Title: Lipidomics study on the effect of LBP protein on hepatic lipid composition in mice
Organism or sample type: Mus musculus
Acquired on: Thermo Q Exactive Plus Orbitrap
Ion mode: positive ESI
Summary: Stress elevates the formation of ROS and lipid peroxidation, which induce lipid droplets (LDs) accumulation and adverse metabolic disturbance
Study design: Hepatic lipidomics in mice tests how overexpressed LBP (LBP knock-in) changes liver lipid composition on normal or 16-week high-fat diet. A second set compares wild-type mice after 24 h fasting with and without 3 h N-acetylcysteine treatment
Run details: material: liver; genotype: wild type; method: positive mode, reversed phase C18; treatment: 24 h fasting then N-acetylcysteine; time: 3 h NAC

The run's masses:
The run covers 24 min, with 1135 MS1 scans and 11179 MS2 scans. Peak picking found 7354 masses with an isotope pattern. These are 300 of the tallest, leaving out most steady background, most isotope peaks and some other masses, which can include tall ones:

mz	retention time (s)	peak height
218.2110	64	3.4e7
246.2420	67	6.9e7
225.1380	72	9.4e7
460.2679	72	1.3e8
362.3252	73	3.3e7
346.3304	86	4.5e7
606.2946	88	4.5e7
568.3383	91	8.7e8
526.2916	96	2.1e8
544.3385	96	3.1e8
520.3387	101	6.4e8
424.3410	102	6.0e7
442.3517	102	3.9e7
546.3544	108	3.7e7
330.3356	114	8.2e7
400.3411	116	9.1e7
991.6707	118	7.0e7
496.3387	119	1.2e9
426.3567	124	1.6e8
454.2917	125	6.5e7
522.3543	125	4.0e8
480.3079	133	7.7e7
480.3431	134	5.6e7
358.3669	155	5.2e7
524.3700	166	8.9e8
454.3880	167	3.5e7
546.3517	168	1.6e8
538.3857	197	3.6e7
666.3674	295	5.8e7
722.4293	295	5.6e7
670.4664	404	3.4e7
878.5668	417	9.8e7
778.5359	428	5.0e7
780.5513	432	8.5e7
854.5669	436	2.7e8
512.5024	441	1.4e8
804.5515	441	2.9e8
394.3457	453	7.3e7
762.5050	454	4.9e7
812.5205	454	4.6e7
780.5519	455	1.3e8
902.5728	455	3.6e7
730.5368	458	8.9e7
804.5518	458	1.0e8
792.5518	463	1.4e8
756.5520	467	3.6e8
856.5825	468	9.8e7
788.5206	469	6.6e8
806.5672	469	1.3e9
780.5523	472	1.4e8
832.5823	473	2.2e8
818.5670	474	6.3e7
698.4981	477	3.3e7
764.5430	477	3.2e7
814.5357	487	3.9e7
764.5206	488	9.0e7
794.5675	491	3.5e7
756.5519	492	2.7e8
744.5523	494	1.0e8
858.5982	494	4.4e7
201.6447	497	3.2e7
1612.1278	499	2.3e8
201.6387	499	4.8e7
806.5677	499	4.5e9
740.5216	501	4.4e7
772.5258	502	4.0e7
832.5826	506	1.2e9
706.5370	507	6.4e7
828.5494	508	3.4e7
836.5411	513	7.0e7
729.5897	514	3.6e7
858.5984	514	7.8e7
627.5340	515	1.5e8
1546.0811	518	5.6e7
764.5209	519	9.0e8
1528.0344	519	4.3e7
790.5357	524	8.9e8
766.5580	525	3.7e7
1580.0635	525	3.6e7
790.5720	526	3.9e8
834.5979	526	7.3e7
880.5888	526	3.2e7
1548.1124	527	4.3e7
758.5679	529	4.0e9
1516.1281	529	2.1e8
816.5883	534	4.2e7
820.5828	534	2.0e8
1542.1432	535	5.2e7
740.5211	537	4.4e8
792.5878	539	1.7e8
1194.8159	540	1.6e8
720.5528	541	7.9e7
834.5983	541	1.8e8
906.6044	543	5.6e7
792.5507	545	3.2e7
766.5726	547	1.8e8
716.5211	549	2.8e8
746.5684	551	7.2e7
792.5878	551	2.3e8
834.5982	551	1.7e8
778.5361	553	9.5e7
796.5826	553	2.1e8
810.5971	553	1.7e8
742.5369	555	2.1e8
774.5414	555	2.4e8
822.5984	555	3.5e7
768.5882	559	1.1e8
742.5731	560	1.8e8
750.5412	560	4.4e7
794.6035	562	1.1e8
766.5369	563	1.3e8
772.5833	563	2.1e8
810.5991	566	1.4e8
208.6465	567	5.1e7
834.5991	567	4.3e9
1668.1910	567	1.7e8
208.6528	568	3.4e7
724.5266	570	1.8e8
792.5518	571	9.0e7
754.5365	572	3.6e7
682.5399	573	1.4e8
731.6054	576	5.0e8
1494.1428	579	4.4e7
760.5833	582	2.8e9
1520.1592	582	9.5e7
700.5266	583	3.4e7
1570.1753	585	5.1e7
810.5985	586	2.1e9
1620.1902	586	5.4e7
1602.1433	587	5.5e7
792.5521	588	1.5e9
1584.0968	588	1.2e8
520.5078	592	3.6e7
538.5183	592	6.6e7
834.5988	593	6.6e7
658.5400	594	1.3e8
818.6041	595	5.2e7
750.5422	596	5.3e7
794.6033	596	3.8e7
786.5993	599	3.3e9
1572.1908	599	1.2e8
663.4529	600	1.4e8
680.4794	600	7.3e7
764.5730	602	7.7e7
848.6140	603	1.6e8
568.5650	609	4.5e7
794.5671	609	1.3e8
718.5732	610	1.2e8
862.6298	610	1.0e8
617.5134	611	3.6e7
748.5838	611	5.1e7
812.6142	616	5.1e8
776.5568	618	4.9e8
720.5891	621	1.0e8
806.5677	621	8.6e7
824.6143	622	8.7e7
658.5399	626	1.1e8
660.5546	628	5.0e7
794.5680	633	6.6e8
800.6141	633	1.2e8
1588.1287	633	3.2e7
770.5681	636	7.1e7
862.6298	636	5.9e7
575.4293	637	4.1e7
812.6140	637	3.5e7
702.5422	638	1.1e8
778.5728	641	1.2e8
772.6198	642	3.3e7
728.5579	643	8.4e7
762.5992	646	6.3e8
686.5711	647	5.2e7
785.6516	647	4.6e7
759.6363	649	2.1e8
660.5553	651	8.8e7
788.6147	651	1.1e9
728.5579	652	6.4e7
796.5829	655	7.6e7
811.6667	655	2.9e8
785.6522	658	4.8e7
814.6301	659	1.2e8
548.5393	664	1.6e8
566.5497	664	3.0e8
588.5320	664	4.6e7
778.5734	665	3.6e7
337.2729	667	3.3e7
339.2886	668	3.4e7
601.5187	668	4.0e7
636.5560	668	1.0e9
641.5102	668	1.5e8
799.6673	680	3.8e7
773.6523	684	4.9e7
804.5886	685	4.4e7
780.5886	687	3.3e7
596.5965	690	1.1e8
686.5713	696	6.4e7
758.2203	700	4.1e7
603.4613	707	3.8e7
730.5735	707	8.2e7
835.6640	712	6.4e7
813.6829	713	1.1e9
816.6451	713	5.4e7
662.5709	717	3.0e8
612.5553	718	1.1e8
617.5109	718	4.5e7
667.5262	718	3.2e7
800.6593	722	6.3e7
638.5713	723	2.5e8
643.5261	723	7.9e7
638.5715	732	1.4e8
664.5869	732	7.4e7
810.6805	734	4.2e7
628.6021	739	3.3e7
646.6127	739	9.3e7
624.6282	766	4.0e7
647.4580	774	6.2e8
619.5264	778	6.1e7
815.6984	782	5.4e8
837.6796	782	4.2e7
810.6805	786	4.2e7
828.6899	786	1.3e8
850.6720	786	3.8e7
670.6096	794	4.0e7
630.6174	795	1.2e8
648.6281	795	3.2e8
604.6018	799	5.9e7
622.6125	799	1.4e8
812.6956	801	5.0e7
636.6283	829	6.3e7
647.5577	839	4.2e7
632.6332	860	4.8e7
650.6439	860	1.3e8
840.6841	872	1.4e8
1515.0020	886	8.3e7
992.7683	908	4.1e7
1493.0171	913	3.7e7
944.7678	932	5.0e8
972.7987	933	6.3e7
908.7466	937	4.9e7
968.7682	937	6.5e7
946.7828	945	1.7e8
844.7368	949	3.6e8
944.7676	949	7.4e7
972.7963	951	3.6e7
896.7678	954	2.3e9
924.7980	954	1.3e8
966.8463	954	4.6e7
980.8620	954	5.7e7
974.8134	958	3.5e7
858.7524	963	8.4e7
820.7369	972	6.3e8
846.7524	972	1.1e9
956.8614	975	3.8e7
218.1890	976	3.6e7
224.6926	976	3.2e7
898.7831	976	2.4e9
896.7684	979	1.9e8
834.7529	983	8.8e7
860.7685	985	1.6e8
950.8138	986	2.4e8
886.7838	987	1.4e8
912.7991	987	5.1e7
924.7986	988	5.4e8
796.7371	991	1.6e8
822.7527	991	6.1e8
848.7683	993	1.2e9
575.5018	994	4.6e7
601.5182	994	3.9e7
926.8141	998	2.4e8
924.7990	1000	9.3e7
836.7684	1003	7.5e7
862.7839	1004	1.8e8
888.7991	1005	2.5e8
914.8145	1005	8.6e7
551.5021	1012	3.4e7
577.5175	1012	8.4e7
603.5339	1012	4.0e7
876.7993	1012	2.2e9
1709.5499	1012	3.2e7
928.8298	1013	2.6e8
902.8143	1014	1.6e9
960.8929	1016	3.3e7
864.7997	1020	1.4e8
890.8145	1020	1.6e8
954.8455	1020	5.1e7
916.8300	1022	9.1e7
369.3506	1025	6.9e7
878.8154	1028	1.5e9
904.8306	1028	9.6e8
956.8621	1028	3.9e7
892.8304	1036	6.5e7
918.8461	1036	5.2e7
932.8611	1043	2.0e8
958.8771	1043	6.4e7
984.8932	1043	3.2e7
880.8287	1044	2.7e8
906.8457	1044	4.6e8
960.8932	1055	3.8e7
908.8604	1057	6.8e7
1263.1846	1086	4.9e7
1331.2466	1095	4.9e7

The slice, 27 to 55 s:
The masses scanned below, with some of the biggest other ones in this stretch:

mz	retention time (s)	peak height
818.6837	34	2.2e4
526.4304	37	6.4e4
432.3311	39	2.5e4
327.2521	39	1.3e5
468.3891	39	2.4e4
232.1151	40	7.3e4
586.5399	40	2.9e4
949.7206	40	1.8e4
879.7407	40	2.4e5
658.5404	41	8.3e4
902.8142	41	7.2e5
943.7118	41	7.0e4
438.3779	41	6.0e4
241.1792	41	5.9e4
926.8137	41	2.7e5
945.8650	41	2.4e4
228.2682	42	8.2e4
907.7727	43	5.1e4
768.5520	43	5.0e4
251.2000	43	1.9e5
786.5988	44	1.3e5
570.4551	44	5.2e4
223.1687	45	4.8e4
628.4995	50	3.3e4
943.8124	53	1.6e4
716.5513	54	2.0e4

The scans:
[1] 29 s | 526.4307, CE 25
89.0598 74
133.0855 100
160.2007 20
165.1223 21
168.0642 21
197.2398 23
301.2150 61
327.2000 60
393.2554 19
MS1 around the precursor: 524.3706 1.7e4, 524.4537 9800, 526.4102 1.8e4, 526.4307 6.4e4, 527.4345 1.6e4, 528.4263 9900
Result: Ion formula probably C27H60NO8+.

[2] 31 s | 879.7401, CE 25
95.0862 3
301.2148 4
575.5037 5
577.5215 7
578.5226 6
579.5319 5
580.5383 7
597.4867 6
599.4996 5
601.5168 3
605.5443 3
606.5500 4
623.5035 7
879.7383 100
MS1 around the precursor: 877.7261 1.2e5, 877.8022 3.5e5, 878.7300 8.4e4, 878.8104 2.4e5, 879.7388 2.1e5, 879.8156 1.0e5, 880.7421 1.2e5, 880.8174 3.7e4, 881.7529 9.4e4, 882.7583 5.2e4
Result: C55H100NaO6+; most likely C55H100O6 as [M+Na]+. No structure assigned. A better scan would help confirm this. Confidence 0.87.
Peaks:
95.0862 = C7H11+
301.2148 = C18H30NaO2+
577.5215 = C37H69O4+
579.5319 = C35H72NaO4+
599.4996 = C37H68NaO4+
601.5168 = C37H70NaO4+
623.5035 = C39H68NaO4+
879.7383 = C55H100NaO6+ (precursor)

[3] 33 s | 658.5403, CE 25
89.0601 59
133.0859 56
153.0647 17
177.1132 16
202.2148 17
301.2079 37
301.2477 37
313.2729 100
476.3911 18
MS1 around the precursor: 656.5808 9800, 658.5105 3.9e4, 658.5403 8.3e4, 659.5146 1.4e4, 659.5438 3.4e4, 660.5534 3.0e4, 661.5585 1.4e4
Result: C41H72NO5+; most likely C41H68O5 as [M+NH4]+. No structure assigned. A better scan would help confirm this. Confidence 0.91.
Peaks:
313.2729 = C19H37O3+

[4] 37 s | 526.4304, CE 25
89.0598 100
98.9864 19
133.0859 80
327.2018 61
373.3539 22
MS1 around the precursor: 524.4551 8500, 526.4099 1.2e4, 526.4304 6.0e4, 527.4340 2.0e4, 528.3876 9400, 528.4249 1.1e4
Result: Ion formula probably C27H60NO8+. Confidence 0.53.
Peaks:
327.2018 = C14H31O8+
Chance of each structure for C27H56O8 [M+NH4]+:
0.11 CCCCCCCCCCCCCOCCOCCOCCOCCOCCOCCOCCO
0.89 other

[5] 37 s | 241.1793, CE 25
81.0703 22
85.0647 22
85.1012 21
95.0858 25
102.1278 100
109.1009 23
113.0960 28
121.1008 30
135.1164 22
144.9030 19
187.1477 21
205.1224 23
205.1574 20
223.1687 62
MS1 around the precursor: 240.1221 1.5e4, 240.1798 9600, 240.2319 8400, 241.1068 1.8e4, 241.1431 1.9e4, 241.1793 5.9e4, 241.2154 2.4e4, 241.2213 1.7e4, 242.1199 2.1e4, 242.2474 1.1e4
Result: The ion is C14H25O3+. Confidence 0.99. The spectrum may be mixed.
Peaks:
81.0703 = C6H9+
85.0647 = C5H9O+
85.1012 = C6H13+
95.0858 = C7H11+
109.1009 = C8H13+
113.0960 = C7H13O+
121.1008 = C9H13+
135.1164 = C10H15+
187.1477 = C14H19+ loss of 3 H2O
223.1687 = C14H23O2+ loss of H2O

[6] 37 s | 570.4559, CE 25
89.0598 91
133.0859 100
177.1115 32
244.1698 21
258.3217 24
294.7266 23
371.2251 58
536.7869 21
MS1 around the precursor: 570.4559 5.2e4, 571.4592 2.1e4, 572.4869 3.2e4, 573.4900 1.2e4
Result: Ion formula probably C29H64NO9+. This spectrum alone may not be enough to confirm it. Confidence 0.76.
Peaks:
89.0598 = C4H9O2+
133.0859 = C6H13O3+
177.1115 = C8H17O4+
244.1698 = C16H22NO+

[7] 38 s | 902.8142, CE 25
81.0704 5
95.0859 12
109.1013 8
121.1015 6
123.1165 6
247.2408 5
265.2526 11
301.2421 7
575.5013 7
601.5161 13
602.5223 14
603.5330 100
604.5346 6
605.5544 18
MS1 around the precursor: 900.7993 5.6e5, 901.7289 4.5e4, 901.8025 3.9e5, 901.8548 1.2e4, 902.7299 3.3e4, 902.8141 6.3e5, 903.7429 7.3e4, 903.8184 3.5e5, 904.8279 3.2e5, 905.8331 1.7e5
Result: [M+NH4]+ of TG 54:3, C57H104O6 (rule-based lipid annotation).
Peaks:
81.0704 = C6H9+
95.0859 = C7H11+
109.1013 = C8H13+
121.1015 = C9H13+
123.1165 = C9H15+
265.2526 = C18H33O+

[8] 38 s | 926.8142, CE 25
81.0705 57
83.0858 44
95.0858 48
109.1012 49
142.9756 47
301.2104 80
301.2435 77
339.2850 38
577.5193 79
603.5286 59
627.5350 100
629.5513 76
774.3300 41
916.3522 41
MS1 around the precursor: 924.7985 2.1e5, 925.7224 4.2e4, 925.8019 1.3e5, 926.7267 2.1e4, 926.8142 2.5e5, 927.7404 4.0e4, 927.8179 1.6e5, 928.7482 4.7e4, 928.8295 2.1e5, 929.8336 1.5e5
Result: C59H108NO6+; most likely C59H104O6 as [M+NH4]+. No structure assigned. Confidence 1.00. Likely class: Glycerolipids.
Peaks:
81.0705 = C6H9+
83.0858 = C6H11+
95.0858 = C7H11+
109.1012 = C8H13+
577.5193 = C37H69O4+
627.5350 = C41H71O4+
629.5513 = C41H73O4+

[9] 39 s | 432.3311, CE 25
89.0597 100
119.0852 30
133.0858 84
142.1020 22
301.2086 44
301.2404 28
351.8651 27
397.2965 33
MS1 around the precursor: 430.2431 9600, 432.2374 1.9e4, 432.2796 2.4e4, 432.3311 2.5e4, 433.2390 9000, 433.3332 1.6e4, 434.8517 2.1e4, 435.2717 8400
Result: Precursor loses H2O + NH3 to 397.2965. Low-mass fragments fit 119.0852 C9H11+, 89.0597 C4H9O2+. Possible markers: 89.0597 (polyethylene glycol unit). Formula: undetermined. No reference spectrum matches. The spectrum may be mixed.

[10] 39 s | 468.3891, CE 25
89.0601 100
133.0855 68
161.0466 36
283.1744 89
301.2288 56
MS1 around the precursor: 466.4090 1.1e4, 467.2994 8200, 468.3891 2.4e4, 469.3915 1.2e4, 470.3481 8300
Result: C24H54NO7+; most likely C24H50O7 as [M+NH4]+. No structure assigned. Confidence 0.74.
Peaks:
283.1744 = C12H27O7+
Chance of each structure for C24H50O7 [M+NH4]+:
0.33 Hexaethylene glycol monododecyl ether, CCCCCCCCCCCCOCCOCCOCCOCCOCCOCCO
0.67 other

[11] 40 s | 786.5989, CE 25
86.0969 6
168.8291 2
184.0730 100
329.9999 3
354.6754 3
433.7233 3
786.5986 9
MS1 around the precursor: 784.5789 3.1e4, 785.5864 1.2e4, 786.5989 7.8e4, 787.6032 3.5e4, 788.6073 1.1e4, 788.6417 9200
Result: Level 3: PC 36:2 | C44H84NO8P | [M+H]+. Sum composition; the individual chains are not resolved.
Peaks:
86.0969 = C5H12N+
184.0730 = C5H15NO4P+
786.5986 = C44H85NO8P+ (precursor)

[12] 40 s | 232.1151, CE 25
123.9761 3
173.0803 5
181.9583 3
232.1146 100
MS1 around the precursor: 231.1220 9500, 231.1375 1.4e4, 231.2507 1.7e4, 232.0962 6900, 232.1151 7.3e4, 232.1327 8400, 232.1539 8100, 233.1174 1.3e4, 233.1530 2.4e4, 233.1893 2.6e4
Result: Ion formula probably C8H19NNaO5+. This ion alone may not settle the call.

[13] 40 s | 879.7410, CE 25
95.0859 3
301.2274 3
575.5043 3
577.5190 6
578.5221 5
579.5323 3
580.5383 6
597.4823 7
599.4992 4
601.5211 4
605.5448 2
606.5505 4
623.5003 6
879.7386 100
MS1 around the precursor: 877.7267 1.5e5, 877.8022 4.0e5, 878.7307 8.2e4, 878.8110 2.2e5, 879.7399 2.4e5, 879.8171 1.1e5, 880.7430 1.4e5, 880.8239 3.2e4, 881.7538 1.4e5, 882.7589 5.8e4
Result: The ion is C55H100NaO6+. A better scan would help confirm this.

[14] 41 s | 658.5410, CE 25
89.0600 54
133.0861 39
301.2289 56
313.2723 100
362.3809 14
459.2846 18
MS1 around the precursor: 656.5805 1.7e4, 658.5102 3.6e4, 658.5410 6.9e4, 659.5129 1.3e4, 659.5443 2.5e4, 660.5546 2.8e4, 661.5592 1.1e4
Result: The ion is C41H72NO5+. A better scan would help confirm this.

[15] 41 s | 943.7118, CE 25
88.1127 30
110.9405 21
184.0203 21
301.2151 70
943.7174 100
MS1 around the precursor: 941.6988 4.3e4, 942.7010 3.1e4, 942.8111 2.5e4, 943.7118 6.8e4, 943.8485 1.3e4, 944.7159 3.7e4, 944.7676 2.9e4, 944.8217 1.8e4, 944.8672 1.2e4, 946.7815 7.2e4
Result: Ion formula probably C59H100KO6+. This ion alone may not settle the call.

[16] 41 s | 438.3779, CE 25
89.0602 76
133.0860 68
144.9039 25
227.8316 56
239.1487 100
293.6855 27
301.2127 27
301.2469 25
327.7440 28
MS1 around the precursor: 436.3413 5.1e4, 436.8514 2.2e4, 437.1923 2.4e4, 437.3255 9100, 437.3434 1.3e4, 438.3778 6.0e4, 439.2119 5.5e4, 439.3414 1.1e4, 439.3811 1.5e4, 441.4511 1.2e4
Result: Ion formula probably C23H52NO6+. Confidence 0.61.
Peaks:
239.1487 = C10H23O6+
Chance of each structure for C23H48O6 [M+NH4]+:
0.16 2-[2-[2-[2-(2-tridecoxyethoxy)ethoxy]ethoxy]ethoxy]ethanol, CCCCCCCCCCCCCOCCOCCOCCOCCOCCO
0.04 CCCCCCCCCC(CCC)OCCOCCOCCOCCOCCO
0.80 other

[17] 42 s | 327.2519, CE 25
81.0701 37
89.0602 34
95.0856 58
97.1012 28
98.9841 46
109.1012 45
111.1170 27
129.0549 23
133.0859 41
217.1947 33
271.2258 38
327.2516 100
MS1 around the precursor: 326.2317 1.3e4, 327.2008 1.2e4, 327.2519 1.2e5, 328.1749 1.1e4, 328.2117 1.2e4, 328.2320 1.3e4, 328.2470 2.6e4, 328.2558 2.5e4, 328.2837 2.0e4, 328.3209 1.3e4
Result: Ion formula probably C19H35O4+. Confidence 0.81.
Peaks:
81.0701 = C6H9+
95.0856 = C7H11+
97.1012 = C7H13+
109.1012 = C8H13+
111.1170 = C8H15+
129.0549 = C6H9O3+
217.1947 = C16H25+
327.2516 = C19H35O4+ (precursor)

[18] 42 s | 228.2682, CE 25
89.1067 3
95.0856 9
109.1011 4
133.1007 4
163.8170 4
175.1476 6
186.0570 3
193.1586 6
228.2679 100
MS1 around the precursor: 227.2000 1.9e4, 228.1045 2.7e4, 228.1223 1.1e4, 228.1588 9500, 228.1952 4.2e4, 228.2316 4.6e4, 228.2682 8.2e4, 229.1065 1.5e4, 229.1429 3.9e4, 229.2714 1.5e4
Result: The ion is C15H34N+. A better scan would help confirm this. The spectrum may be mixed.

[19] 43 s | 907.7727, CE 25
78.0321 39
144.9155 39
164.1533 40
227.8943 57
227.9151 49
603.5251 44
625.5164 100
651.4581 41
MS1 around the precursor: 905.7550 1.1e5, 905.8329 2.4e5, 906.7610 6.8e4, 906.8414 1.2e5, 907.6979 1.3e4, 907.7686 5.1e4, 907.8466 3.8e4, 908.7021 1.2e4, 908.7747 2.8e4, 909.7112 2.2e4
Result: The ion is C57H104NaO6+. This ion alone may not settle the call. The spectrum may be mixed.

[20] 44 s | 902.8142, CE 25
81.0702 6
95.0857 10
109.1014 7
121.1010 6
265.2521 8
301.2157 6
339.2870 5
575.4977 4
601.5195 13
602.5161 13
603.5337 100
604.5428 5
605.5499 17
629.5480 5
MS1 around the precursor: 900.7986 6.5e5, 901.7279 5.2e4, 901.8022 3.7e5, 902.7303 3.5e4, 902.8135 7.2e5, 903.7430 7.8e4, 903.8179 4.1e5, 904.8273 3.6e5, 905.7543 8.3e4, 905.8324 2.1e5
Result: Level 3: TG 54:3 | C57H104O6 | [M+NH4]+.
Peaks:
81.0702 = C6H9+
95.0857 = C7H11+
109.1014 = C8H13+
121.1010 = C9H13+
265.2521 = C18H33O+
301.2157 = C20H29O2+
601.5195 = C39H69O4+
602.5161 = C38H68NO4+
603.5337 = C39H71O4+
605.5499 = C39H73O4+

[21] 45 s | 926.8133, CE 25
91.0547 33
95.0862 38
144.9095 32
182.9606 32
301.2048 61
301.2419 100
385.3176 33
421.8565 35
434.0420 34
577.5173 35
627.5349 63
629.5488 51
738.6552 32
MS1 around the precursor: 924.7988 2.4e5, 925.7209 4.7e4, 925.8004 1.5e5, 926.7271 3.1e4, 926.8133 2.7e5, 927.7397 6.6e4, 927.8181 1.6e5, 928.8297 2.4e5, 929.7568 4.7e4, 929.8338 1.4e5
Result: The ion is C59H108NO6+. Confidence 0.98. Likely class: Glycerolipids.
Peaks:
91.0547 = C7H7+
95.0862 = C7H11+
301.2048 = C19H27NO2+•
301.2419 = C20H31NO+•
627.5349 = C41H71O4+
629.5488 = C41H73O4+
738.6552 = C49H86O4+•

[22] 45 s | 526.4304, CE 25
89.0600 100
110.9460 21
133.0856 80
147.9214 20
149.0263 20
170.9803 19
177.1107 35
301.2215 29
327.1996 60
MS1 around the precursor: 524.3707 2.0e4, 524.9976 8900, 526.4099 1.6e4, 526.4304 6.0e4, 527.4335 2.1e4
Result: The ion is C27H60NO8+. A better scan would help confirm this.

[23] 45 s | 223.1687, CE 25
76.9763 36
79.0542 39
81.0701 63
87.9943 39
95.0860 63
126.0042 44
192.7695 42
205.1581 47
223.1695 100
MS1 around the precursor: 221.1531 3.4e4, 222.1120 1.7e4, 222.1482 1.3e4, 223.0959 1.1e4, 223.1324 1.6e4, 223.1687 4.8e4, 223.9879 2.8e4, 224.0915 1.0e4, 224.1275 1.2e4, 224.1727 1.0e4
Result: The ion is C14H23O2+. Confidence 0.92.
Peaks:
79.0542 = C6H7+
81.0701 = C6H9+
95.0860 = C7H11+
205.1581 = C14H21O+ loss of H2O
223.1695 = C14H23O2+ (precursor)

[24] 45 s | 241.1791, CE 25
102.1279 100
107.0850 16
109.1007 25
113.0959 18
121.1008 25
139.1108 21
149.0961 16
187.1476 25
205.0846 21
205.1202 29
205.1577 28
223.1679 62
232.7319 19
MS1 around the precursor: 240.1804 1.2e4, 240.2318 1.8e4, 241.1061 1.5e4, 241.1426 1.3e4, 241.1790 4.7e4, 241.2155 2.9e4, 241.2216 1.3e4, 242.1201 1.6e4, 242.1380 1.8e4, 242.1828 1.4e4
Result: The ion is C14H25O3+. This ion alone may not settle the call. The spectrum may be mixed.

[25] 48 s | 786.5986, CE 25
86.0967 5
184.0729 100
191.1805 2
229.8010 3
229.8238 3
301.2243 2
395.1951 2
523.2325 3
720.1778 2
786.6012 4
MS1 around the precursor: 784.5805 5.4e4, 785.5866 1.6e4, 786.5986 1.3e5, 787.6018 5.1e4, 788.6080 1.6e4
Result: Lipid: PC 36:2 (C44H84NO8P, [M+H]+).
Peaks:
86.0967 = C5H12N+
184.0729 = C5H15NO4P+
786.6012 = C44H85NO8P+ (precursor)

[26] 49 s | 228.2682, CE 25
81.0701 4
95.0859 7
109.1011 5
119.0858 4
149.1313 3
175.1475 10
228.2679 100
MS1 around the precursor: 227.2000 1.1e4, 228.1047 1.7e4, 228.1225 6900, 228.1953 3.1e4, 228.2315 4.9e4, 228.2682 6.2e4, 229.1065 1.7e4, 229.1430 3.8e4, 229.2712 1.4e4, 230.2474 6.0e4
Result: The ion is C15H34N+. A better scan would help confirm this. The spectrum may be mixed.

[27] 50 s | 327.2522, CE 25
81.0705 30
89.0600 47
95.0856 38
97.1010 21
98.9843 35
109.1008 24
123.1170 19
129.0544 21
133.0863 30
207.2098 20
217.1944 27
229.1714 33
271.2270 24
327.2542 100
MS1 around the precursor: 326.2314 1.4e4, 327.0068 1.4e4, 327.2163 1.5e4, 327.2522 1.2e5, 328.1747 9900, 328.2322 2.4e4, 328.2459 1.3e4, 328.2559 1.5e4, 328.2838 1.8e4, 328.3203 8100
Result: Ion formula probably C19H35O4+. Confidence 0.81.
Peaks:
81.0705 = C6H9+
95.0856 = C7H11+
97.1010 = C7H13+
109.1008 = C8H13+
123.1170 = C9H15+
129.0544 = C6H9O3+
271.2270 = C16H31O3+ loss of C3H4O
327.2542 = C19H35O4+ (precursor)

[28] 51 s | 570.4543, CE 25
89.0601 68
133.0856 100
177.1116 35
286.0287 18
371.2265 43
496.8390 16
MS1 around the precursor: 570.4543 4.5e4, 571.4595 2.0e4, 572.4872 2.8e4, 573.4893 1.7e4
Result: C29H64NO9+; most likely C29H60O9 as [M+NH4]+. No structure assigned. Confidence 0.93.
Peaks:
89.0601 = C4H9O2+
133.0856 = C6H13O3+
177.1116 = C8H17O4+
Chance of each structure for C29H60O9 [M+NH4]+:
0.26 CCCCCCCCCCCC(C)OCCOCCOCCOCCOCCOCCOCCOCCO
0.14 CCCCCCCCCCCCCOCCOCCOCCOCCOCCOCCOCCOCCO
0.04 CCCCCCCCCCC(CC)OCCOCCOCCOCCOCCOCCOCCOCCO (in silico)
0.03 CCCCCCC(CCCCCC)OCCOCCOCCOCCOCCOCCOCCOCCO (in silico)
0.53 other

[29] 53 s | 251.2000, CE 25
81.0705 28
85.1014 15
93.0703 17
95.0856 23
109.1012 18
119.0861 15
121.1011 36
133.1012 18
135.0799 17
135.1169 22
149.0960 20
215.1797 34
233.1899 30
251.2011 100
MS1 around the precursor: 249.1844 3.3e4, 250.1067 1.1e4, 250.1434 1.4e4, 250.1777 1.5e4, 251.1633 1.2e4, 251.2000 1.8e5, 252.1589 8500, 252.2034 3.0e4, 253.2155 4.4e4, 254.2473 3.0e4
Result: The ion is C16H27O2+. Confidence 1.00.
Peaks:
81.0705 = C6H9+
85.1014 = C6H13+
93.0703 = C7H9+
95.0856 = C7H11+
109.1012 = C8H13+
119.0861 = C9H11+
121.1011 = C9H13+
133.1012 = C10H13+
135.0799 = C9H11O+
135.1169 = C10H15+
149.0960 = C10H13O+
215.1797 = C16H23+ loss of 2 H2O
233.1899 = C16H25O+ loss of H2O
251.2011 = C16H27O2+ (precursor)

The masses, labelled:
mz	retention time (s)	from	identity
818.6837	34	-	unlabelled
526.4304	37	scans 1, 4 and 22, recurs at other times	tentatively C27H60NO8+ (perhaps background, or a peak's tail)
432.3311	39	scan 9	unlabelled
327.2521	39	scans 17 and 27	tentatively C19H35O4+
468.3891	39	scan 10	probably C24H50O7 [M+NH4]+
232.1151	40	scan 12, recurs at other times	tentatively C8H19NNaO5+ (perhaps background, or a peak's tail)
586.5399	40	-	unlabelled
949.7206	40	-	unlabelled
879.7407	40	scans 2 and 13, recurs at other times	probably C55H100O6 [M+Na]+ (perhaps background, or a peak's tail)
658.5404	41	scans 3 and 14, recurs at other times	probably C41H68O5 [M+NH4]+ (perhaps background, or a peak's tail)
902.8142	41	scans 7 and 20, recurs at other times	TG 54:3, C57H104O6 [M+NH4]+ (perhaps background, or a peak's tail)
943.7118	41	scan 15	tentatively C59H100KO6+
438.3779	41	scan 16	tentatively C23H52NO6+
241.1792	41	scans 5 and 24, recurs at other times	C14H25O3+ (the spectrum may be mixed) (perhaps background, or a peak's tail)
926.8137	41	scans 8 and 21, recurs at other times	probably C59H104O6 [M+NH4]+ (perhaps background, or a peak's tail)
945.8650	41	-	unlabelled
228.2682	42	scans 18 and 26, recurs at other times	probably C15H34N+ (the spectrum may be mixed) (perhaps background, or a peak's tail)
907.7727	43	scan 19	probably C57H104NaO6+ (the spectrum may be mixed)
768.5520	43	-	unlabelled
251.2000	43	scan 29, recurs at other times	C16H27O2+ (perhaps background, or a peak's tail)
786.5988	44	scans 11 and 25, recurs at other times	PC 36:2, C44H84NO8P [M+H]+ (perhaps background, or a peak's tail)
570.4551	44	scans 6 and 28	probably C29H60O9 [M+NH4]+
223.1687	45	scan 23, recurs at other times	C14H23O2+ (perhaps background, or a peak's tail)
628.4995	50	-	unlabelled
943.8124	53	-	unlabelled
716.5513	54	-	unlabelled